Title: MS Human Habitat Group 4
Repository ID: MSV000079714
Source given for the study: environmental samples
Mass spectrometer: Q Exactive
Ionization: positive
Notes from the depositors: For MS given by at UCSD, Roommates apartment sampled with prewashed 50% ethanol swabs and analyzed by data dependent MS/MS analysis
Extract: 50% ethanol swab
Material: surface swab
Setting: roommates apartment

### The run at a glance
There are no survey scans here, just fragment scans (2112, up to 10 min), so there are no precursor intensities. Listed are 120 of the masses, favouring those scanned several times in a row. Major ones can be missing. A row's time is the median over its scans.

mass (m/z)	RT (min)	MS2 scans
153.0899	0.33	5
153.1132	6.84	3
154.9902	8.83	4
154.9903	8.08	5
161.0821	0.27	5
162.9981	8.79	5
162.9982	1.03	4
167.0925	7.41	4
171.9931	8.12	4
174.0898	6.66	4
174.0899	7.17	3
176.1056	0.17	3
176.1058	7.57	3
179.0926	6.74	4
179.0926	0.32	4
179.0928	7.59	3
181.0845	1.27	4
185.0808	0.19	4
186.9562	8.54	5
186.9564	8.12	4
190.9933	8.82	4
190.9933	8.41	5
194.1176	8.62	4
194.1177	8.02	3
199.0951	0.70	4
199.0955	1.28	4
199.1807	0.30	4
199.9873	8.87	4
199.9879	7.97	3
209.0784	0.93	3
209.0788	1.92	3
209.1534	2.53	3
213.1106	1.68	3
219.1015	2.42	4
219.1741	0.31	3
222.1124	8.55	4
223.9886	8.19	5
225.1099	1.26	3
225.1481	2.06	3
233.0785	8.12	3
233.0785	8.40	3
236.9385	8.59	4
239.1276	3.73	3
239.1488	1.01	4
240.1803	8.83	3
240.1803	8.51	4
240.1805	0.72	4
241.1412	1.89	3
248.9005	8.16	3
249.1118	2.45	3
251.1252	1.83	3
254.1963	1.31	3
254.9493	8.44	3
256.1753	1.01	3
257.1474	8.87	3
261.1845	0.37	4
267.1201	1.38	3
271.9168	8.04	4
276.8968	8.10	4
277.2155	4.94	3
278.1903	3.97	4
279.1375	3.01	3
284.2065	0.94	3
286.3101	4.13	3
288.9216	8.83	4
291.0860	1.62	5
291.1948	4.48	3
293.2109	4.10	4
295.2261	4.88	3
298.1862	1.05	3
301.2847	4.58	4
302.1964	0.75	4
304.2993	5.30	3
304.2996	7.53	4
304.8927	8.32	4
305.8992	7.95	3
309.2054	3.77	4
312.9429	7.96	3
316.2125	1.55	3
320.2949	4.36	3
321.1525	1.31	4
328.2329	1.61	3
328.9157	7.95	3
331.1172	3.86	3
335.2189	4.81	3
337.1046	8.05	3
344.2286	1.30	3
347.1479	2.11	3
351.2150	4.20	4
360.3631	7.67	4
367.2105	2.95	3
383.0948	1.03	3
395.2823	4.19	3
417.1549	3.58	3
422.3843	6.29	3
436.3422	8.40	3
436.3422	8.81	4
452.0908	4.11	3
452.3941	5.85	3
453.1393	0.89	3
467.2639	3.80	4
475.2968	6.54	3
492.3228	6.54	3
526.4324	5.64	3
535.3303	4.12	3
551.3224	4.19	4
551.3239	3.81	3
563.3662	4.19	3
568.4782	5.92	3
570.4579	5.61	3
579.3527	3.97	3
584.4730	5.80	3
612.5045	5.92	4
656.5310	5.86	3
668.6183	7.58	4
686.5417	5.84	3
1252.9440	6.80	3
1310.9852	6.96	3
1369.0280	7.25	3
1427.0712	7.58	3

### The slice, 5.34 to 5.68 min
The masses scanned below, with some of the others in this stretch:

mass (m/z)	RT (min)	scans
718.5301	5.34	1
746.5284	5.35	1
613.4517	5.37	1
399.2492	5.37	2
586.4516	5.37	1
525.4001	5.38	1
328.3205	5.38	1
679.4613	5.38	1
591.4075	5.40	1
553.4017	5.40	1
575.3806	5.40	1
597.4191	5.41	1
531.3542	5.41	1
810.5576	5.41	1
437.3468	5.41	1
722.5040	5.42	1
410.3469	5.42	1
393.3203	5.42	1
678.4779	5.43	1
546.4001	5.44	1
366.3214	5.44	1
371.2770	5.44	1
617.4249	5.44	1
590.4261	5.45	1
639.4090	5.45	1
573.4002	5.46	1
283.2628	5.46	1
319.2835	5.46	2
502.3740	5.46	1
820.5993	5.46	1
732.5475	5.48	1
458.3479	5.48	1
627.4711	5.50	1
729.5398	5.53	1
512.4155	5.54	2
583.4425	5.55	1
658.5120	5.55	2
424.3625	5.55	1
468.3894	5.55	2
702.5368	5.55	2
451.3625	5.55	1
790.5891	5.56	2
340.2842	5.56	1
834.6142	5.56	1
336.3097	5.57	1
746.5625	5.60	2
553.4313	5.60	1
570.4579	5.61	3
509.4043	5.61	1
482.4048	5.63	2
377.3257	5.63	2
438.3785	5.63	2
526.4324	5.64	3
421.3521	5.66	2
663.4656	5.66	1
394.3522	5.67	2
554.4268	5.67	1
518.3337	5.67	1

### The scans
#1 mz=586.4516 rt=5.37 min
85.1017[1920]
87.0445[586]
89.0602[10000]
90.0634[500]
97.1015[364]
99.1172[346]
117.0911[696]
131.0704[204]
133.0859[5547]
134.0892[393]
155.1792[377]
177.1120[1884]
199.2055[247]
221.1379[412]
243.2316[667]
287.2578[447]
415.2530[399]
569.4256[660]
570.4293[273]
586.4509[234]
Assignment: Tentatively CCCCCCCCCCCOCCOCCOCCOCCOCCOCCOCCOCCOCCO or a related isomer (C29H60O10, [M+NH4]+). Class: Organooxygen compounds.
Peak formulas, by exact mass:
- m/z 586.4509 C29H64NO10+ (precursor)
- m/z 569.4256 C29H61O10+ loss of NH3
- m/z 287.2578 C17H35O3+
- m/z 243.2316 C15H31O2+
- m/z 221.1379 C10H21O5+
- m/z 177.1120 C8H17O4+
- m/z 117.0911 C6H13O2+
- m/z 89.0602 C4H9O2+
- m/z 87.0445 C4H7O2+
- m/z 85.1017 C6H13+

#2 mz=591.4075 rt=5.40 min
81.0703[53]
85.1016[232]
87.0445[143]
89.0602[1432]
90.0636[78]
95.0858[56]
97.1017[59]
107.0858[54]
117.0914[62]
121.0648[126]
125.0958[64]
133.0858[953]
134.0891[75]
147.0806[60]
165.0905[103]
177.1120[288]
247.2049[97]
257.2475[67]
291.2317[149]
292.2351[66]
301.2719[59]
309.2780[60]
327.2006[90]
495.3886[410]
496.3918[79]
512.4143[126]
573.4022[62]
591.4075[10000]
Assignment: Appears at about the same time as scan 1, and the two masses fit one molecule, C29H60O10, as [M+NH4]+ there and [M+Na]+ here. So this ion is probably C29H60NaO10+.
Peak formulas, by exact mass:
- m/z 591.4075 C29H60NaO10+ (precursor)
- m/z 495.3886 C26H55O8+ loss of C3H5NaO2
- m/z 327.2006 C14H31O8+
- m/z 291.2317 C19H31O2+
- m/z 257.2475 C16H33O2+
- m/z 247.2049 C17H27O+
- m/z 177.1120 C8H17O4+
- m/z 165.0905 C10H13O2+
- m/z 147.0806 C10H11O+
- m/z 125.0958 C8H13O+
- m/z 121.0648 C8H9O+
- m/z 117.0914 C6H13O2+
- m/z 97.1017 C7H13+
- m/z 89.0602 C4H9O2+
- m/z 87.0445 C4H7O2+
- m/z 85.1016 C6H13+

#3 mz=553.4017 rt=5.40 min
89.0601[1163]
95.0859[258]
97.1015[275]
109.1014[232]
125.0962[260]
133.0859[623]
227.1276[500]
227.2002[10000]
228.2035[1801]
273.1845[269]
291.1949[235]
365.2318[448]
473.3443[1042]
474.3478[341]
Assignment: By mass alone: 89.0601 C4H9O2+.

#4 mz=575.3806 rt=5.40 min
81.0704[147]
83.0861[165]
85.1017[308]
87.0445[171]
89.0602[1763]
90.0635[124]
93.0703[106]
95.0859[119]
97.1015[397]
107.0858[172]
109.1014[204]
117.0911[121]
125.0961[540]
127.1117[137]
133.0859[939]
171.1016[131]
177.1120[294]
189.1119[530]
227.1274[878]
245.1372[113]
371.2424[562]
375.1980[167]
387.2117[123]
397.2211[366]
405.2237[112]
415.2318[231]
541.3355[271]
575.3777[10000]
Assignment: Candidate ion formulas, none certain: C30H55O10+ 0.29. By mass alone: 171.1016 C9H15O3+, 127.1117 C8H15O+, 125.0961 C8H13O+, 117.0911 C6H13O2+, 109.1014 C8H13+, 107.0858 C8H11+, 97.1015 C7H13+, 95.0859 C7H11+, 93.0703 C7H9+, 89.0602 C4H9O2+, 87.0445 C4H7O2+, 85.1017 C6H13+, 83.0861 C6H11+, 81.0704 C6H9+. Often a marker: 89.0602 (polyethylene glycol unit); isomers are possible.

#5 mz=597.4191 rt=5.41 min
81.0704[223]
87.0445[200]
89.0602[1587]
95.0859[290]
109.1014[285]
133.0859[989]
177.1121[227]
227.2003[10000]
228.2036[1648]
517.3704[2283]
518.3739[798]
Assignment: Tentatively CCCCCCCCCCCC(=O)OCCOCCOCCOCCOCCOCCOCCOCCOCCO or a related isomer (C30H60O11, [M+H]+).
Peak formulas, by exact mass:
- m/z 227.2003 C14H27O2+
- m/z 89.0602 C4H9O2+

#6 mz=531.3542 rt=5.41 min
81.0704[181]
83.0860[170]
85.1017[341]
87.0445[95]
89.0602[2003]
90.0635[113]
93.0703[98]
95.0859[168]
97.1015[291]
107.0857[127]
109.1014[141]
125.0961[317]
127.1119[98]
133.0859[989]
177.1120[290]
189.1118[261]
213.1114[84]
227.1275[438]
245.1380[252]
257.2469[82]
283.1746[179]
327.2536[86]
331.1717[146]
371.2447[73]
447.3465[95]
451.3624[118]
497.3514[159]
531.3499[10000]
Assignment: Best ion formula, uncertain: C28H51O9+.
Peak formulas, by exact mass:
- m/z 531.3499 C28H51O9+ (precursor)
- m/z 327.2536 C19H35O4+
- m/z 283.1746 C12H27O7+
- m/z 257.2469 C16H33O2+
- m/z 245.1380 C12H21O5+
- m/z 227.1275 C12H19O4+
- m/z 213.1114 C11H17O4+
- m/z 189.1118 C9H17O4+
- m/z 177.1120 C8H17O4+
- m/z 127.1119 C8H15O+
- m/z 125.0961 C8H13O+
- m/z 109.1014 C8H13+
- m/z 107.0857 C8H11+
- m/z 97.1015 C7H13+
- m/z 95.0859 C7H11+
- m/z 93.0703 C7H9+
- m/z 89.0602 C4H9O2+
- m/z 87.0445 C4H7O2+
- m/z 85.1017 C6H13+
- m/z 83.0860 C6H11+
- m/z 81.0704 C6H9+

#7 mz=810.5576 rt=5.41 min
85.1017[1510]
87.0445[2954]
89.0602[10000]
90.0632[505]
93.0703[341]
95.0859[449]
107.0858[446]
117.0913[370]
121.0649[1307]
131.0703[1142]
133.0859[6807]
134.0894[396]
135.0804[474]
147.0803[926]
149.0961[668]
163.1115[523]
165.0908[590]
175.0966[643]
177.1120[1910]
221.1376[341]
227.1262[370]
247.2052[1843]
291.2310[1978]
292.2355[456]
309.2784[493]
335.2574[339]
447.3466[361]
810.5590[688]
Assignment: Tentatively CCCCCCCCCc1ccc(OCCOCCOCCOCCOCCOCCOCCOCCOCCOCCOCCOCCOCCO)cc1 or a related isomer (C41H76O14, [M+NH4]+).
Peak formulas, by exact mass:
- m/z 810.5590 C41H80NO14+ (precursor)
- m/z 309.2784 C20H37O2+
- m/z 291.2310 C19H31O2+
- m/z 247.2052 C17H27O+
- m/z 177.1120 C8H17O4+
- m/z 175.0966 C8H15O4+
- m/z 165.0908 C10H13O2+
- m/z 163.1115 C11H15O+
- m/z 149.0961 C10H13O+
- m/z 147.0803 C10H11O+
- m/z 135.0804 C9H11O+
- m/z 131.0703 C6H11O3+
- m/z 121.0649 C8H9O+
- m/z 107.0858 C8H11+
- m/z 95.0859 C7H11+
- m/z 89.0602 C4H9O2+
- m/z 87.0445 C4H7O2+
- m/z 85.1017 C6H13+
Candidates for C41H76O14 [M+NH4]+, with the chance of each:
- CCCCCCCCCc1ccc(OCCOCCOCCOCCOCCOCCOCCOCCOCCOCCOCCOCCOCCO)cc1 23%
- CCCCCCC(C)(C)c1ccc(OCCOCCOCCOCCOCCOCCOCCOCCOCCOCCOCCOCCOCCO)cc1 5%
- CCC(C)CCC(CC)c1ccc(OCCOCCOCCOCCOCCOCCOCCOCCOCCOCCOCCOCCOCCO)cc1 5%
- CCCCCC(C)(CC)c1ccc(OCCOCCOCCOCCOCCOCCOCCOCCOCCOCCOCCOCCOCCO)cc1 3%
- something else 64%

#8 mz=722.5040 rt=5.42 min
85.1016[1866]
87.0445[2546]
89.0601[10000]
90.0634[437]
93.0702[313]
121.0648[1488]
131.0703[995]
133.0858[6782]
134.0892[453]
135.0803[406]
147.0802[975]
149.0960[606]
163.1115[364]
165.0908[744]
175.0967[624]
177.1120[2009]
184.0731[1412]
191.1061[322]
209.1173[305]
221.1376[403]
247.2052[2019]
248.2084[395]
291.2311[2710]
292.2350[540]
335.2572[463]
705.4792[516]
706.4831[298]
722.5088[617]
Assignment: Tentatively CCCCCCCCCc1ccc(OCCOCCOCCOCCOCCOCCOCCOCCOCCOCCOCCO)cc1 or a related isomer (C37H68O12, [M+NH4]+). Class: Phenol ethers.
Peak formulas, by exact mass:
- m/z 722.5088 C37H72NO12+ (precursor)
- m/z 705.4792 C37H69O12+ loss of NH3
- m/z 335.2572 C21H35O3+
- m/z 291.2311 C19H31O2+
- m/z 247.2052 C17H27O+
- m/z 221.1376 C10H21O5+
- m/z 177.1120 C8H17O4+
- m/z 175.0967 C8H15O4+
- m/z 165.0908 C10H13O2+
- m/z 149.0960 C10H13O+
- m/z 147.0802 C10H11O+
- m/z 135.0803 C9H11O+
- m/z 131.0703 C6H11O3+
- m/z 121.0648 C8H9O+
- m/z 89.0601 C4H9O2+
- m/z 87.0445 C4H7O2+
- m/z 85.1016 C6H13+
Candidates for C37H68O12 [M+NH4]+, with the chance of each:
- CCCCCCCCCc1ccc(OCCOCCOCCOCCOCCOCCOCCOCCOCCOCCOCCO)cc1 34%
- CCCCCCC(C)(C)c1ccc(OCCOCCOCCOCCOCCOCCOCCOCCOCCOCCOCCO)cc1 9%
- CCC(C)CCC(CC)c1ccc(OCCOCCOCCOCCOCCOCCOCCOCCOCCOCCOCCO)cc1 4%
- something else 53%

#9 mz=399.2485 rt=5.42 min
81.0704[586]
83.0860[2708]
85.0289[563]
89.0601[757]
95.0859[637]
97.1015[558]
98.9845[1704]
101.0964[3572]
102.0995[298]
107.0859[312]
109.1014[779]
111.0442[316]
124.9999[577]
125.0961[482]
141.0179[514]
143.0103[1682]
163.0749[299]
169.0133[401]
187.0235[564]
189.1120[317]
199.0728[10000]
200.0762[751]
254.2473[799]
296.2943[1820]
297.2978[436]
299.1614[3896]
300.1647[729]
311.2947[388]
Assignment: [M+H]+ of C18H39O7P, probably Tri(butoxyethyl)phosphate, CCCCOCCOP(=O)(OCCOCCCC)OCCOCCCC. Class: Organic phosphoric acids and derivatives. This scan alone may not settle the call.
Peak formulas, by exact mass:
- m/z 299.1614 C12H28O6P+ (piece *OP(=O)(OCCOCCCC)OCCOCCCC)
- m/z 199.0728 C6H16O5P+
- m/z 143.0103 C2H8O5P+
- m/z 141.0179 C6H5O4+
- m/z 125.0961 C8H13O+
- m/z 124.9999 C2H6O4P+
- m/z 109.1014 C8H13+
- m/z 101.0964 C6H13O+ (piece *CCOCCCC)
- m/z 98.9845 H4O4P+
- m/z 97.1015 C7H13+
- m/z 95.0859 C7H11+
- m/z 89.0601 C4H9O2+
- m/z 85.0289 C4H5O2+
- m/z 83.0860 C6H11+
- m/z 81.0704 C6H9+
Candidates for C18H39O7P [M+H]+, with the chance of each:
- Tri(butoxyethyl)phosphate, CCCCOCCOP(=O)(OCCOCCCC)OCCOCCCC 77%
- something else 23%

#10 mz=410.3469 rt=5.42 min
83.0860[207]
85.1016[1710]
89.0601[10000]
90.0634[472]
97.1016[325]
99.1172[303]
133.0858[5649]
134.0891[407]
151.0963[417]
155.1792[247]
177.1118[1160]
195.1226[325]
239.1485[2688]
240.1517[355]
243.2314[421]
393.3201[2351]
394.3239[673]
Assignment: Tentatively 2-[2-[2-[2-(2-undecoxyethoxy)ethoxy]ethoxy]ethoxy]ethanol, CCCCCCCCCCCOCCOCCOCCOCCOCCO or a related isomer (C21H44O6, [M+NH4]+). Class: Organooxygen compounds.
Peak formulas, by exact mass:
- m/z 393.3201 C21H45O6+ loss of NH3
- m/z 239.1485 C10H23O6+ loss of C11H25N
- m/z 151.0963 C6H15O4+
- m/z 85.1016 C6H13+

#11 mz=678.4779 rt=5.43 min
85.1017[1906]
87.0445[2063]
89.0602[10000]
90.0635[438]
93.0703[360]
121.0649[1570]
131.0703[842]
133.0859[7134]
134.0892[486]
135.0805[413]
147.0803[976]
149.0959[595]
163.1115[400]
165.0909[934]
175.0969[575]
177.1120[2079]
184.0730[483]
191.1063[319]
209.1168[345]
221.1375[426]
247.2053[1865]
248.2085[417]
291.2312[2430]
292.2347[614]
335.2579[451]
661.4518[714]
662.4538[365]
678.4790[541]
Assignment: Tentatively CCCCCCCCCc1ccc(OCCOCCOCCOCCOCCOCCOCCOCCOCCOCCO)cc1 or a related isomer (C35H64O11, [M+NH4]+).
Peak formulas, by exact mass:
- m/z 678.4790 C35H68NO11+ (precursor)
- m/z 661.4518 C35H65O11+ loss of NH3
- m/z 335.2579 C21H35O3+
- m/z 291.2312 C19H31O2+
- m/z 247.2053 C17H27O+
- m/z 221.1375 C10H21O5+
- m/z 177.1120 C8H17O4+
- m/z 175.0969 C8H15O4+
- m/z 165.0909 C10H13O2+
- m/z 149.0959 C10H13O+
- m/z 147.0803 C10H11O+
- m/z 135.0805 C9H11O+
- m/z 131.0703 C6H11O3+
- m/z 121.0649 C8H9O+
- m/z 89.0602 C4H9O2+
- m/z 87.0445 C4H7O2+
- m/z 85.1017 C6H13+
Candidates for C35H64O11 [M+NH4]+, with the chance of each:
- CCCCCCCCCc1ccc(OCCOCCOCCOCCOCCOCCOCCOCCOCCOCCO)cc1 18%
- CCCCCCC(C)(C)c1ccc(OCCOCCOCCOCCOCCOCCOCCOCCOCCOCCO)cc1 14%
- CC(C)CC(C)CC(C)c1ccc(OCCOCCOCCOCCOCCOCCOCCOCCOCCOCCO)cc1 6%
- something else 62%

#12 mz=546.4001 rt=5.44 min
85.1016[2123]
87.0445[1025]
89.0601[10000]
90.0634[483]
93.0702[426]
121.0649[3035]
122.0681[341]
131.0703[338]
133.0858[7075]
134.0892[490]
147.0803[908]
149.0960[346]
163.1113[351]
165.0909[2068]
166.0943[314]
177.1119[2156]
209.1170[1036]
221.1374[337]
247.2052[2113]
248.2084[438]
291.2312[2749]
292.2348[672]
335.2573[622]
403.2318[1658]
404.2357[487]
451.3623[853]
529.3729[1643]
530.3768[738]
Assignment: Tentatively CCCCCCCCCc1ccc(OCCOCCOCCOCCOCCOCCOCCO)cc1 or a related isomer (C29H52O8, [M+NH4]+). Class: Benzene and substituted derivatives.
Peak formulas, by exact mass:
- m/z 529.3729 C29H53O8+ loss of NH3
- m/z 451.3623 C24H51O7+ loss of C5H5NO
- m/z 403.2318 C20H35O8+ loss of C9H21N
- m/z 291.2312 C19H31O2+
- m/z 247.2052 C17H27O+
- m/z 209.1170 C12H17O3+
- m/z 165.0909 C10H13O2+
- m/z 147.0803 C10H11O+
- m/z 121.0649 C8H9O+
- m/z 93.0702 C7H9+
- m/z 87.0445 C4H7O2+
- m/z 85.1016 C6H13+
Candidates for C29H52O8 [M+NH4]+, with the chance of each:
- CCCCCCCCCc1ccc(OCCOCCOCCOCCOCCOCCOCCO)cc1 22%
- CCCCCCC(C)(C)c1ccc(OCCOCCOCCOCCOCCOCCOCCO)cc1 18%
- something else 60%

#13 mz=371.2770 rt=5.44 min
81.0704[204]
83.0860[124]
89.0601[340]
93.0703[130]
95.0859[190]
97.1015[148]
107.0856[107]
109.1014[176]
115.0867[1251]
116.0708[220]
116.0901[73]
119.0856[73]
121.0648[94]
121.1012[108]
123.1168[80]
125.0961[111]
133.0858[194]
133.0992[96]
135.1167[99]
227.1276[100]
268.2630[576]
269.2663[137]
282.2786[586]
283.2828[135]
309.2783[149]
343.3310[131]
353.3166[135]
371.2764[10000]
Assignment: Composition C19H40NaO5+; not identified further. Another ion of the same compound would help confirm this.

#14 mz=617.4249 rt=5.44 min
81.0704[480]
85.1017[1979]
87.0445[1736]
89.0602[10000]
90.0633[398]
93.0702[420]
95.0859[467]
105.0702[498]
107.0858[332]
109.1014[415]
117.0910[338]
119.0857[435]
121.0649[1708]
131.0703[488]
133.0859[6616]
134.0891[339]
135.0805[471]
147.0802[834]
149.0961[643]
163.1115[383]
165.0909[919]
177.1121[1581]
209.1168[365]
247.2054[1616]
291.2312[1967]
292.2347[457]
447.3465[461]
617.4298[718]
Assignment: [M+H]+ of C33H60O10; probably Nonoxynol-9, CCCCCCCCCc1ccc(OCCOCCOCCOCCOCCOCCOCCOCCOCCO)cc1 or a near isomer.
Peak formulas, by exact mass:
- m/z 617.4298 C33H61O10+ (precursor)
- m/z 291.2312 C19H31O2+
- m/z 247.2054 C17H27O+
- m/z 177.1121 C8H17O4+
- m/z 165.0909 C10H13O2+
- m/z 149.0961 C10H13O+
- m/z 147.0802 C10H11O+
- m/z 135.0805 C9H11O+
- m/z 131.0703 C6H11O3+
- m/z 121.0649 C8H9O+
- m/z 119.0857 C9H11+
- m/z 109.1014 C8H13+
- m/z 105.0702 C8H9+
- m/z 95.0859 C7H11+
- m/z 93.0702 C7H9+
- m/z 89.0602 C4H9O2+
- m/z 87.0445 C4H7O2+
- m/z 85.1017 C6H13+
- m/z 81.0704 C6H9+
Candidates for C33H60O10 [M+H]+, with the chance of each:
- Nonoxynol-9, CCCCCCCCCc1ccc(OCCOCCOCCOCCOCCOCCOCCOCCOCCO)cc1 49%
- CCC(C)CCC(CC)c1ccc(OCCOCCOCCOCCOCCOCCOCCOCCOCCO)cc1 10%
- CCCCCCCCCc1ccccc1OCCOCCOCCOCCOCCOCCOCCOCCOCCO 6%
- CCC(C)CC(C)(CC)c1ccc(OCCOCCOCCOCCOCCOCCOCCOCCOCCO)cc1 4%
- something else 31%

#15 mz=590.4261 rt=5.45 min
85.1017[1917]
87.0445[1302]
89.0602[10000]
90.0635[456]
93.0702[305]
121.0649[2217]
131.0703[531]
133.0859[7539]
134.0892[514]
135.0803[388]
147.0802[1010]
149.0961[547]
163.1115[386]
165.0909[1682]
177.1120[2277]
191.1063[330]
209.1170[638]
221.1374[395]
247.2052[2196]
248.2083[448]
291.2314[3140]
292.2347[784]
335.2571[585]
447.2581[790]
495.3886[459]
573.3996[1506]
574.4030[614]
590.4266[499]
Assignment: Tentatively CCCCCCCCCc1ccc(OCCOCCOCCOCCOCCOCCOCCOCCO)cc1 or a related isomer (C31H56O9, [M+NH4]+). Class: Phenol ethers.
Peak formulas, by exact mass:
- m/z 590.4266 C31H60NO9+ (precursor)
- m/z 573.3996 C31H57O9+ loss of NH3
- m/z 495.3886 C26H55O8+ loss of C5H5NO
- m/z 447.2581 C22H39O9+ loss of C9H21N
- m/z 291.2314 C19H31O2+
- m/z 247.2052 C17H27O+
- m/z 209.1170 C12H17O3+
- m/z 165.0909 C10H13O2+
- m/z 149.0961 C10H13O+
- m/z 147.0802 C10H11O+
- m/z 131.0703 C6H11O3+
- m/z 121.0649 C8H9O+
- m/z 87.0445 C4H7O2+
- m/z 85.1017 C6H13+
Candidates for C31H56O9 [M+NH4]+, with the chance of each:
- CCCCCCCCCc1ccc(OCCOCCOCCOCCOCCOCCOCCOCCO)cc1 30%
- CCCCCCC(C)(C)c1ccc(OCCOCCOCCOCCOCCOCCOCCOCCO)cc1 20%
- something else 50%

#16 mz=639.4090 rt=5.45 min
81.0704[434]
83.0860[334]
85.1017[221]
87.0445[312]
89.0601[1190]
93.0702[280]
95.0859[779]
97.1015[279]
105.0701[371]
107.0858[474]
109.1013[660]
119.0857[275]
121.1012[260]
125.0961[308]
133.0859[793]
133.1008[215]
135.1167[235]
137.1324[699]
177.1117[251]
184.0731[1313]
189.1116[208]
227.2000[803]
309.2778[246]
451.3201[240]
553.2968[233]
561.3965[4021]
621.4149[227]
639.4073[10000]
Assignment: Appears at about the same time as scan 14, and the two masses fit one molecule, C33H60O10, as [M+H]+ there and [M+Na]+ here. Going by this scan only: Candidate ion formulas, none certain: C33H60NaO10+ 0.10. By mass alone: 137.1324 C10H17+, 135.1167 C10H15+, 125.0961 C8H13O+, 121.1012 C9H13+, 119.0857 C9H11+, 109.1013 C8H13+, 107.0858 C8H11+, 105.0701 C8H9+, 97.1015 C7H13+, 95.0859 C7H11+, 93.0702 C7H9+, 89.0601 C4H9O2+, 87.0445 C4H7O2+, 85.1017 C6H13+, 83.0860 C6H11+, 81.0704 C6H9+. Often a marker: 89.0601 (polyethylene glycol unit); isomers are possible.

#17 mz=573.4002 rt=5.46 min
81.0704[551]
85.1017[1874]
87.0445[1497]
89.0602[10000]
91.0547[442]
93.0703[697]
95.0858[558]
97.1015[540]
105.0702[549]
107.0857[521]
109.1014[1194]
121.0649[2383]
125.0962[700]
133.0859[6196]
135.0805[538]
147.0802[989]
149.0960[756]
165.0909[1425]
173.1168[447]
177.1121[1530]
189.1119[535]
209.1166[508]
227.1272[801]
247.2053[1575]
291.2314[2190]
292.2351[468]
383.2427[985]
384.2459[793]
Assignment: Appears at about the same time as scan 15, and the two masses fit one molecule, C31H56O9, as [M+NH4]+ there and [M+H]+ here. Tentatively CCCCCCCCCc1ccc(OCCOCCOCCOCCOCCOCCOCCOCCO)cc1 or a related isomer (C31H56O9, [M+H]+). Class: Phenol ethers.
Peak formulas, by exact mass:
- m/z 383.2427 C21H35O6+ loss of C10H22O3
- m/z 291.2314 C19H31O2+
- m/z 247.2053 C17H27O+
- m/z 227.1272 C12H19O4+
- m/z 209.1166 C12H17O3+
- m/z 189.1119 C9H17O4+
- m/z 173.1168 C9H17O3+
- m/z 165.0909 C10H13O2+
- m/z 149.0960 C10H13O+
- m/z 147.0802 C10H11O+
- m/z 135.0805 C9H11O+
- m/z 125.0962 C8H13O+
- m/z 121.0649 C8H9O+
- m/z 109.1014 C8H13+
- m/z 107.0857 C8H11+
- m/z 105.0702 C8H9+
- m/z 97.1015 C7H13+
- m/z 95.0858 C7H11+
- m/z 93.0703 C7H9+
- m/z 91.0547 C7H7+
- m/z 87.0445 C4H7O2+
- m/z 85.1017 C6H13+
- m/z 81.0704 C6H9+
Candidates for C31H56O9 [M+H]+, with the chance of each:
- CCCCCCCCCc1ccc(OCCOCCOCCOCCOCCOCCOCCOCCO)cc1 25%
- CCCCCCC(C)(C)c1ccc(OCCOCCOCCOCCOCCOCCOCCOCCO)cc1 6%
- CCC(C)CCC(CC)c1ccc(OCCOCCOCCOCCOCCOCCOCCOCCO)cc1 3%
- something else 66%

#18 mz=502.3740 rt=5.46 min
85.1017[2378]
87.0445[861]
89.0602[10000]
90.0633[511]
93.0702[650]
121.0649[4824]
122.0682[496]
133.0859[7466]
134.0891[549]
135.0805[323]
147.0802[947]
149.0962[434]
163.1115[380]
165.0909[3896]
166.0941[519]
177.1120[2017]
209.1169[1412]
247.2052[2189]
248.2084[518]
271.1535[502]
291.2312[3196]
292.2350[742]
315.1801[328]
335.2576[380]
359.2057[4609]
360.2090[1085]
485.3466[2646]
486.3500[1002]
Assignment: C27H52NO7+; most likely C27H48O7 as [M+NH4]+. No structure assigned.
Peak formulas, by exact mass:
- m/z 485.3466 C27H49O7+ loss of NH3
- m/z 359.2057 C18H31O7+ loss of C9H21N
- m/z 271.1535 C14H23O5+
- m/z 247.2052 C17H27O+
- m/z 209.1169 C12H17O3+
- m/z 165.0909 C10H13O2+
- m/z 149.0962 C10H13O+
- m/z 147.0802 C10H11O+
- m/z 121.0649 C8H9O+
- m/z 93.0702 C7H9+
- m/z 87.0445 C4H7O2+
- m/z 85.1017 C6H13+
Candidates for C27H48O7 [M+NH4]+, with the chance of each:
- CCCCCCC(C)(C)c1ccc(OCCOCCOCCOCCOCCOCCO)cc1 21%
- CCCCCCCCCc1ccc(OCCOCCOCCOCCOCCOCCO)cc1 14%
- something else 65%

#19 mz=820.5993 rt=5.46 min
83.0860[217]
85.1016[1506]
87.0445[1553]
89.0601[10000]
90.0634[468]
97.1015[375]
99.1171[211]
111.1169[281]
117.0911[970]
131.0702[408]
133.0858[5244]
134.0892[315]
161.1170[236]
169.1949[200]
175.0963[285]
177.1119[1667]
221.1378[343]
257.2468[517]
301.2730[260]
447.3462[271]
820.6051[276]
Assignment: Tentatively CCCCCCCCCCCCOCCOCCOCCOCCOCCOCCOCCOCCOCCOCCOCCOCCOCCOCCO or a related isomer (C40H82O15, [M+NH4]+). Class: Organooxygen compounds.
Peak formulas, by exact mass:
- m/z 820.6051 C40H86NO15+ (precursor)
- m/z 257.2468 C16H33O2+
- m/z 177.1119 C8H17O4+
- m/z 131.0702 C6H11O3+
- m/z 117.0911 C6H13O2+
- m/z 89.0601 C4H9O2+
- m/z 87.0445 C4H7O2+
- m/z 85.1016 C6H13+

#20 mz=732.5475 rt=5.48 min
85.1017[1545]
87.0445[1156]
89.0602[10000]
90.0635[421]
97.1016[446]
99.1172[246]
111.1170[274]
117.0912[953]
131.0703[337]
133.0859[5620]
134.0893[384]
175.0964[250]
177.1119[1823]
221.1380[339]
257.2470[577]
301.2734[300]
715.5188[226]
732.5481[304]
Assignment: Tentatively CCCCCCCCCCCCOCCOCCOCCOCCOCCOCCOCCOCCOCCOCCOCCOCCO or a related isomer (C36H74O13, [M+NH4]+). Class: Organooxygen compounds.
Peak formulas, by exact mass:
- m/z 732.5481 C36H78NO13+ (precursor)
- m/z 257.2470 C16H33O2+
- m/z 177.1119 C8H17O4+
- m/z 117.0912 C6H13O2+
- m/z 97.1016 C7H13+
- m/z 89.0602 C4H9O2+
- m/z 87.0445 C4H7O2+
- m/z 85.1017 C6H13+

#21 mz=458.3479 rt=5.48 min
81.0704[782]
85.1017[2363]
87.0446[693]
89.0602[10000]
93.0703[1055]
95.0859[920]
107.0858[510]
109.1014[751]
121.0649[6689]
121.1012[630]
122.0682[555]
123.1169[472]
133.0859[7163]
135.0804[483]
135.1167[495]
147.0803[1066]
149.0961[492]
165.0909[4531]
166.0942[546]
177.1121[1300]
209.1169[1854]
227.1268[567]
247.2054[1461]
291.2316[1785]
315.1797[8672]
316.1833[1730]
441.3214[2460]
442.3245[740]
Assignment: C25H48NO6+; most likely C25H44O6 as [M+NH4]+. No structure assigned. Class: Benzene and substituted derivatives.
Peak formulas, by exact mass:
- m/z 441.3214 C25H45O6+ loss of NH3
- m/z 315.1797 C16H27O6+ loss of C9H21N
- m/z 247.2054 C17H27O+
- m/z 227.1268 C12H19O4+
- m/z 209.1169 C12H17O3+
- m/z 165.0909 C10H13O2+
- m/z 149.0961 C10H13O+
- m/z 147.0803 C10H11O+
- m/z 135.1167 C10H15+
- m/z 135.0804 C9H11O+
- m/z 123.1169 C9H15+
- m/z 121.1012 C9H13+
- m/z 121.0649 C8H9O+
- m/z 109.1014 C8H13+
- m/z 107.0858 C8H11+
- m/z 95.0859 C7H11+
- m/z 93.0703 C7H9+
- m/z 87.0446 C4H7O2+
- m/z 85.1017 C6H13+
- m/z 81.0704 C6H9+
Candidates for C25H44O6 [M+NH4]+, with the chance of each:
- CCCCCCC(C)(C)c1ccc(OCCOCCOCCOCCOCCO)cc1 28%
- CCCCCCCCCc1ccc(OCCOCCOCCOCCOCCO)cc1 14%
- something else 58%

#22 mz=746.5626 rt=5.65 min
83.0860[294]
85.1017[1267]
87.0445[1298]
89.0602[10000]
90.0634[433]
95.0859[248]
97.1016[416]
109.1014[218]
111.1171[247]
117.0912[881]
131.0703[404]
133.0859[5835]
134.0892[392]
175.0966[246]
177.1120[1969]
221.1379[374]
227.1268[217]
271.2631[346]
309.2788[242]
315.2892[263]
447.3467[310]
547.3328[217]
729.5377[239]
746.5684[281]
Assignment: Best ion formula, uncertain: C37H80NO13+. Class: Organooxygen compounds.
Peak formulas, by exact mass:
- m/z 746.5684 C37H80NO13+ (precursor)
- m/z 177.1120 C8H17O4+
- m/z 131.0703 C6H11O3+
- m/z 117.0912 C6H13O2+
- m/z 97.1016 C7H13+
- m/z 89.0602 C4H9O2+
- m/z 87.0445 C4H7O2+
- m/z 85.1017 C6H13+
Candidates for C37H76O13 [M+NH4]+, with the chance of each:
- CCCCCCCCCCCCCOCCOCCOCCOCCOCCOCCOCCOCCOCCOCCOCCOCCO 33%
- something else 67%

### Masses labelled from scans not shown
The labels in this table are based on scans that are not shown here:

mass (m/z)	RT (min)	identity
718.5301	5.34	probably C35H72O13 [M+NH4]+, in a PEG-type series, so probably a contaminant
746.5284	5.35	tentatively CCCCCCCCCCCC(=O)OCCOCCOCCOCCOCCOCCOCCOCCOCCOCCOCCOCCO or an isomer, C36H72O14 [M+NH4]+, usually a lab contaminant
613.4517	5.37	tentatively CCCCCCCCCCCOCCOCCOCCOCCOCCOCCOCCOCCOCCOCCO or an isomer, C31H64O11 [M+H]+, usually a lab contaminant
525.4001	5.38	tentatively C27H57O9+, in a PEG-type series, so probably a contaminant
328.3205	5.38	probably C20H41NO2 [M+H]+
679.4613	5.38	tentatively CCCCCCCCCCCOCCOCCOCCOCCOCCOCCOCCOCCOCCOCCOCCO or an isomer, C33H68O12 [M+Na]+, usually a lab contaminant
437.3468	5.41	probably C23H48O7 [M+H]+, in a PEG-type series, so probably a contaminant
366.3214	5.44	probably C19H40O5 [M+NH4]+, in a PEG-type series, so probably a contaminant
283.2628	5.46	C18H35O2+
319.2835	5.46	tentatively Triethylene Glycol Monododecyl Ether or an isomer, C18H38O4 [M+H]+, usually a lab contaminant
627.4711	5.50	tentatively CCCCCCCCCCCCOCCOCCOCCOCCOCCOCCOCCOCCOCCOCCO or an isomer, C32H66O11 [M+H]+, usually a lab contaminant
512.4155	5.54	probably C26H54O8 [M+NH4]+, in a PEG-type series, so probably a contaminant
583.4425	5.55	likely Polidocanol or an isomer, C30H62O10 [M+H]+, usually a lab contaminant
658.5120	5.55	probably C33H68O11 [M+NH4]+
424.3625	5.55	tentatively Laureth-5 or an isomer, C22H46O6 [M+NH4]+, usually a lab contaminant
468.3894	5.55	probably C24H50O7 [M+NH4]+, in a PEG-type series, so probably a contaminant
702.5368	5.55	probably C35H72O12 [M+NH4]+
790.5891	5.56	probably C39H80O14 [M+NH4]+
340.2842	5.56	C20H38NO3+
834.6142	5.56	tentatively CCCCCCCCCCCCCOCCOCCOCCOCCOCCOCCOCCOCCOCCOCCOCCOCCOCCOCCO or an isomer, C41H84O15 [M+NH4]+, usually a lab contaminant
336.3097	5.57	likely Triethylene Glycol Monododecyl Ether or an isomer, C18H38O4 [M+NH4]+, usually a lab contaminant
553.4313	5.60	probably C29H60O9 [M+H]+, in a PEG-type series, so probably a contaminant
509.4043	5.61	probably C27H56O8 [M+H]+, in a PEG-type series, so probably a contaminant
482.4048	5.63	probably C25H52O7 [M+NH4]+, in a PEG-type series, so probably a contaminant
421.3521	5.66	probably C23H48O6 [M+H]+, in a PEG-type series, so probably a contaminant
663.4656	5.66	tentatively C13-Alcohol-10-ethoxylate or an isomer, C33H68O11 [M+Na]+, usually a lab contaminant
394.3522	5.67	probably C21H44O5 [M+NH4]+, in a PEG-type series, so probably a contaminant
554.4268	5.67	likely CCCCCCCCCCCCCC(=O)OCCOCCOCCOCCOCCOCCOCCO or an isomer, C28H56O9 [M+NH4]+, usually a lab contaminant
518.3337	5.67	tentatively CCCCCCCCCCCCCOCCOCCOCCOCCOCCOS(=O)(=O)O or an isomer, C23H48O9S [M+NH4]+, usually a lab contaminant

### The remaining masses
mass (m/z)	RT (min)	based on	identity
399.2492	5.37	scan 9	likely Tri(butoxyethyl)phosphate, C18H39O7P [M+H]+, usually a lab contaminant
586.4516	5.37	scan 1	tentatively CCCCCCCCCCCOCCOCCOCCOCCOCCOCCOCCOCCOCCO or an isomer, C29H60O10 [M+NH4]+, usually a lab contaminant
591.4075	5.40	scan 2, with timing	probably [M+Na]+ of the molecule that gives 586.4516 (tentatively CCCCCCCCCCCOCCOCCOCCOCCOCCOCCOCCOCCOCCO or an isomer), usually a lab contaminant
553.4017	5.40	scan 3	unknown
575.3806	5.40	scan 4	unknown
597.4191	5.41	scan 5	tentatively CCCCCCCCCCCC(=O)OCCOCCOCCOCCOCCOCCOCCOCCOCCO or an isomer, C30H60O11 [M+H]+, usually a lab contaminant
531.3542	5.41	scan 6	tentatively C28H51O9+
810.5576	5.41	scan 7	tentatively CCCCCCCCCc1ccc(OCCOCCOCCOCCOCCOCCOCCOCCOCCOCCOCCOCCOCCO)cc1 or an isomer, C41H76O14 [M+NH4]+, usually a lab contaminant
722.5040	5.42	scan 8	tentatively CCCCCCCCCc1ccc(OCCOCCOCCOCCOCCOCCOCCOCCOCCOCCOCCO)cc1 or an isomer, C37H68O12 [M+NH4]+, usually a lab contaminant
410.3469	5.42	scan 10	tentatively 2-[2-[2-[2-(2-undecoxyethoxy)ethoxy]ethoxy]ethoxy]ethanol or an isomer, C21H44O6 [M+NH4]+, usually a lab contaminant
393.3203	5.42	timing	probably [M+H]+ of the molecule that gives 410.3469 (C21H44O6), usually a lab contaminant
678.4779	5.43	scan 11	tentatively CCCCCCCCCc1ccc(OCCOCCOCCOCCOCCOCCOCCOCCOCCOCCO)cc1 or an isomer, C35H64O11 [M+NH4]+, usually a lab contaminant
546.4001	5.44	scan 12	tentatively CCCCCCCCCc1ccc(OCCOCCOCCOCCOCCOCCOCCO)cc1 or an isomer, C29H52O8 [M+NH4]+, usually a lab contaminant
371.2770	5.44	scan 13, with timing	probably [M+Na]+ of the molecule that gives 366.3214 (C19H40O5), in a PEG-type series, so probably a contaminant
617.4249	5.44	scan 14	likely Nonoxynol-9 or an isomer, C33H60O10 [M+H]+, usually a lab contaminant
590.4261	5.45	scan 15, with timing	probably [M+NH4]+ of the molecule that gives 573.4002 (tentatively CCCCCCCCCc1ccc(OCCOCCOCCOCCOCCOCCOCCOCCO)cc1 or an isomer), usually a lab contaminant
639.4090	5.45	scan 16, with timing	probably [M+Na]+ of the molecule that gives 617.4249 (likely Nonoxynol-9 or an isomer), usually a lab contaminant
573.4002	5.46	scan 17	tentatively CCCCCCCCCc1ccc(OCCOCCOCCOCCOCCOCCOCCOCCO)cc1 or an isomer, C31H56O9 [M+H]+, usually a lab contaminant
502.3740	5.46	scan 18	probably C27H48O7 [M+NH4]+, in a PEG-type series, so probably a contaminant
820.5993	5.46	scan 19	tentatively CCCCCCCCCCCCOCCOCCOCCOCCOCCOCCOCCOCCOCCOCCOCCOCCOCCOCCO or an isomer, C40H82O15 [M+NH4]+, usually a lab contaminant
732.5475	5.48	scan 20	tentatively CCCCCCCCCCCCOCCOCCOCCOCCOCCOCCOCCOCCOCCOCCOCCOCCO or an isomer, C36H74O13 [M+NH4]+, usually a lab contaminant
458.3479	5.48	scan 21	probably C25H44O6 [M+NH4]+, in a PEG-type series, so probably a contaminant
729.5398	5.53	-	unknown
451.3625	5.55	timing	probably [M+H]+ of the molecule that gives 468.3894 (C24H50O7), in a PEG-type series, so probably a contaminant
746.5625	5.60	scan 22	tentatively C37H80NO13+
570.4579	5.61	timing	probably [M+NH4]+ of the molecule that gives 553.4313 (C29H60O9), in a PEG-type series, so probably a contaminant
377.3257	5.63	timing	probably [M+H]+ of the molecule that gives 394.3522 (C21H44O5), in a PEG-type series, so probably a contaminant
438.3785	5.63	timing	probably [M+NH4]+ of the molecule that gives 421.3521 (C23H48O6), in a PEG-type series, so probably a contaminant
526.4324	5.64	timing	probably [M+NH4]+ of the molecule that gives 509.4043 (C27H56O8), in a PEG-type series, so probably a contaminant

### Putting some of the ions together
- At 5.37 min, 2 masses probably come from one molecule, tentatively CCCCCCCCCCCOCCOCCOCCOCCOCCOCCOCCOCCOCCO or an isomer (C29H60O10), usually a lab contaminant: 586.4516 [M+NH4]+ and 591.4075 [M+Na]+.
- At 5.42 min, 2 masses probably come from one molecule, tentatively 2-[2-[2-[2-(2-undecoxyethoxy)ethoxy]ethoxy]ethoxy]ethanol or an isomer (C21H44O6), usually a lab contaminant: 410.3469 [M+NH4]+ and 393.3203 [M+H]+.
- At 5.44 min, 2 masses probably come from one molecule, C19H40O5, in a PEG-type series, so probably a contaminant: 366.3214 [M+NH4]+ and 371.2770 [M+Na]+.
- At 5.44 min, 2 masses probably come from one molecule, likely Nonoxynol-9 or an isomer (C33H60O10), usually a lab contaminant: 617.4249 [M+H]+ and 639.4090 [M+Na]+.
- At 5.46 min, 2 masses probably come from one molecule, tentatively CCCCCCCCCc1ccc(OCCOCCOCCOCCOCCOCCOCCOCCO)cc1 or an isomer (C31H56O9), usually a lab contaminant: 573.4002 [M+H]+ and 590.4261 [M+NH4]+.
- At 5.55 min, 2 masses probably come from one molecule, C24H50O7, in a PEG-type series, so probably a contaminant: 468.3894 [M+NH4]+ and 451.3625 [M+H]+.
- At 5.60 min, 2 masses probably come from one molecule, C29H60O9, in a PEG-type series, so probably a contaminant: 553.4313 [M+H]+ and 570.4579 [M+NH4]+.
- At 5.61 min, 2 masses probably come from one molecule, C27H56O8, in a PEG-type series, so probably a contaminant: 509.4043 [M+H]+ and 526.4324 [M+NH4]+.
- At 5.66 min, 2 masses probably come from one molecule, C23H48O6, in a PEG-type series, so probably a contaminant: 421.3521 [M+H]+ and 438.3785 [M+NH4]+.
- At 5.67 min, 2 masses probably come from one molecule, C21H44O5, in a PEG-type series, so probably a contaminant: 394.3522 [M+NH4]+ and 377.3257 [M+H]+.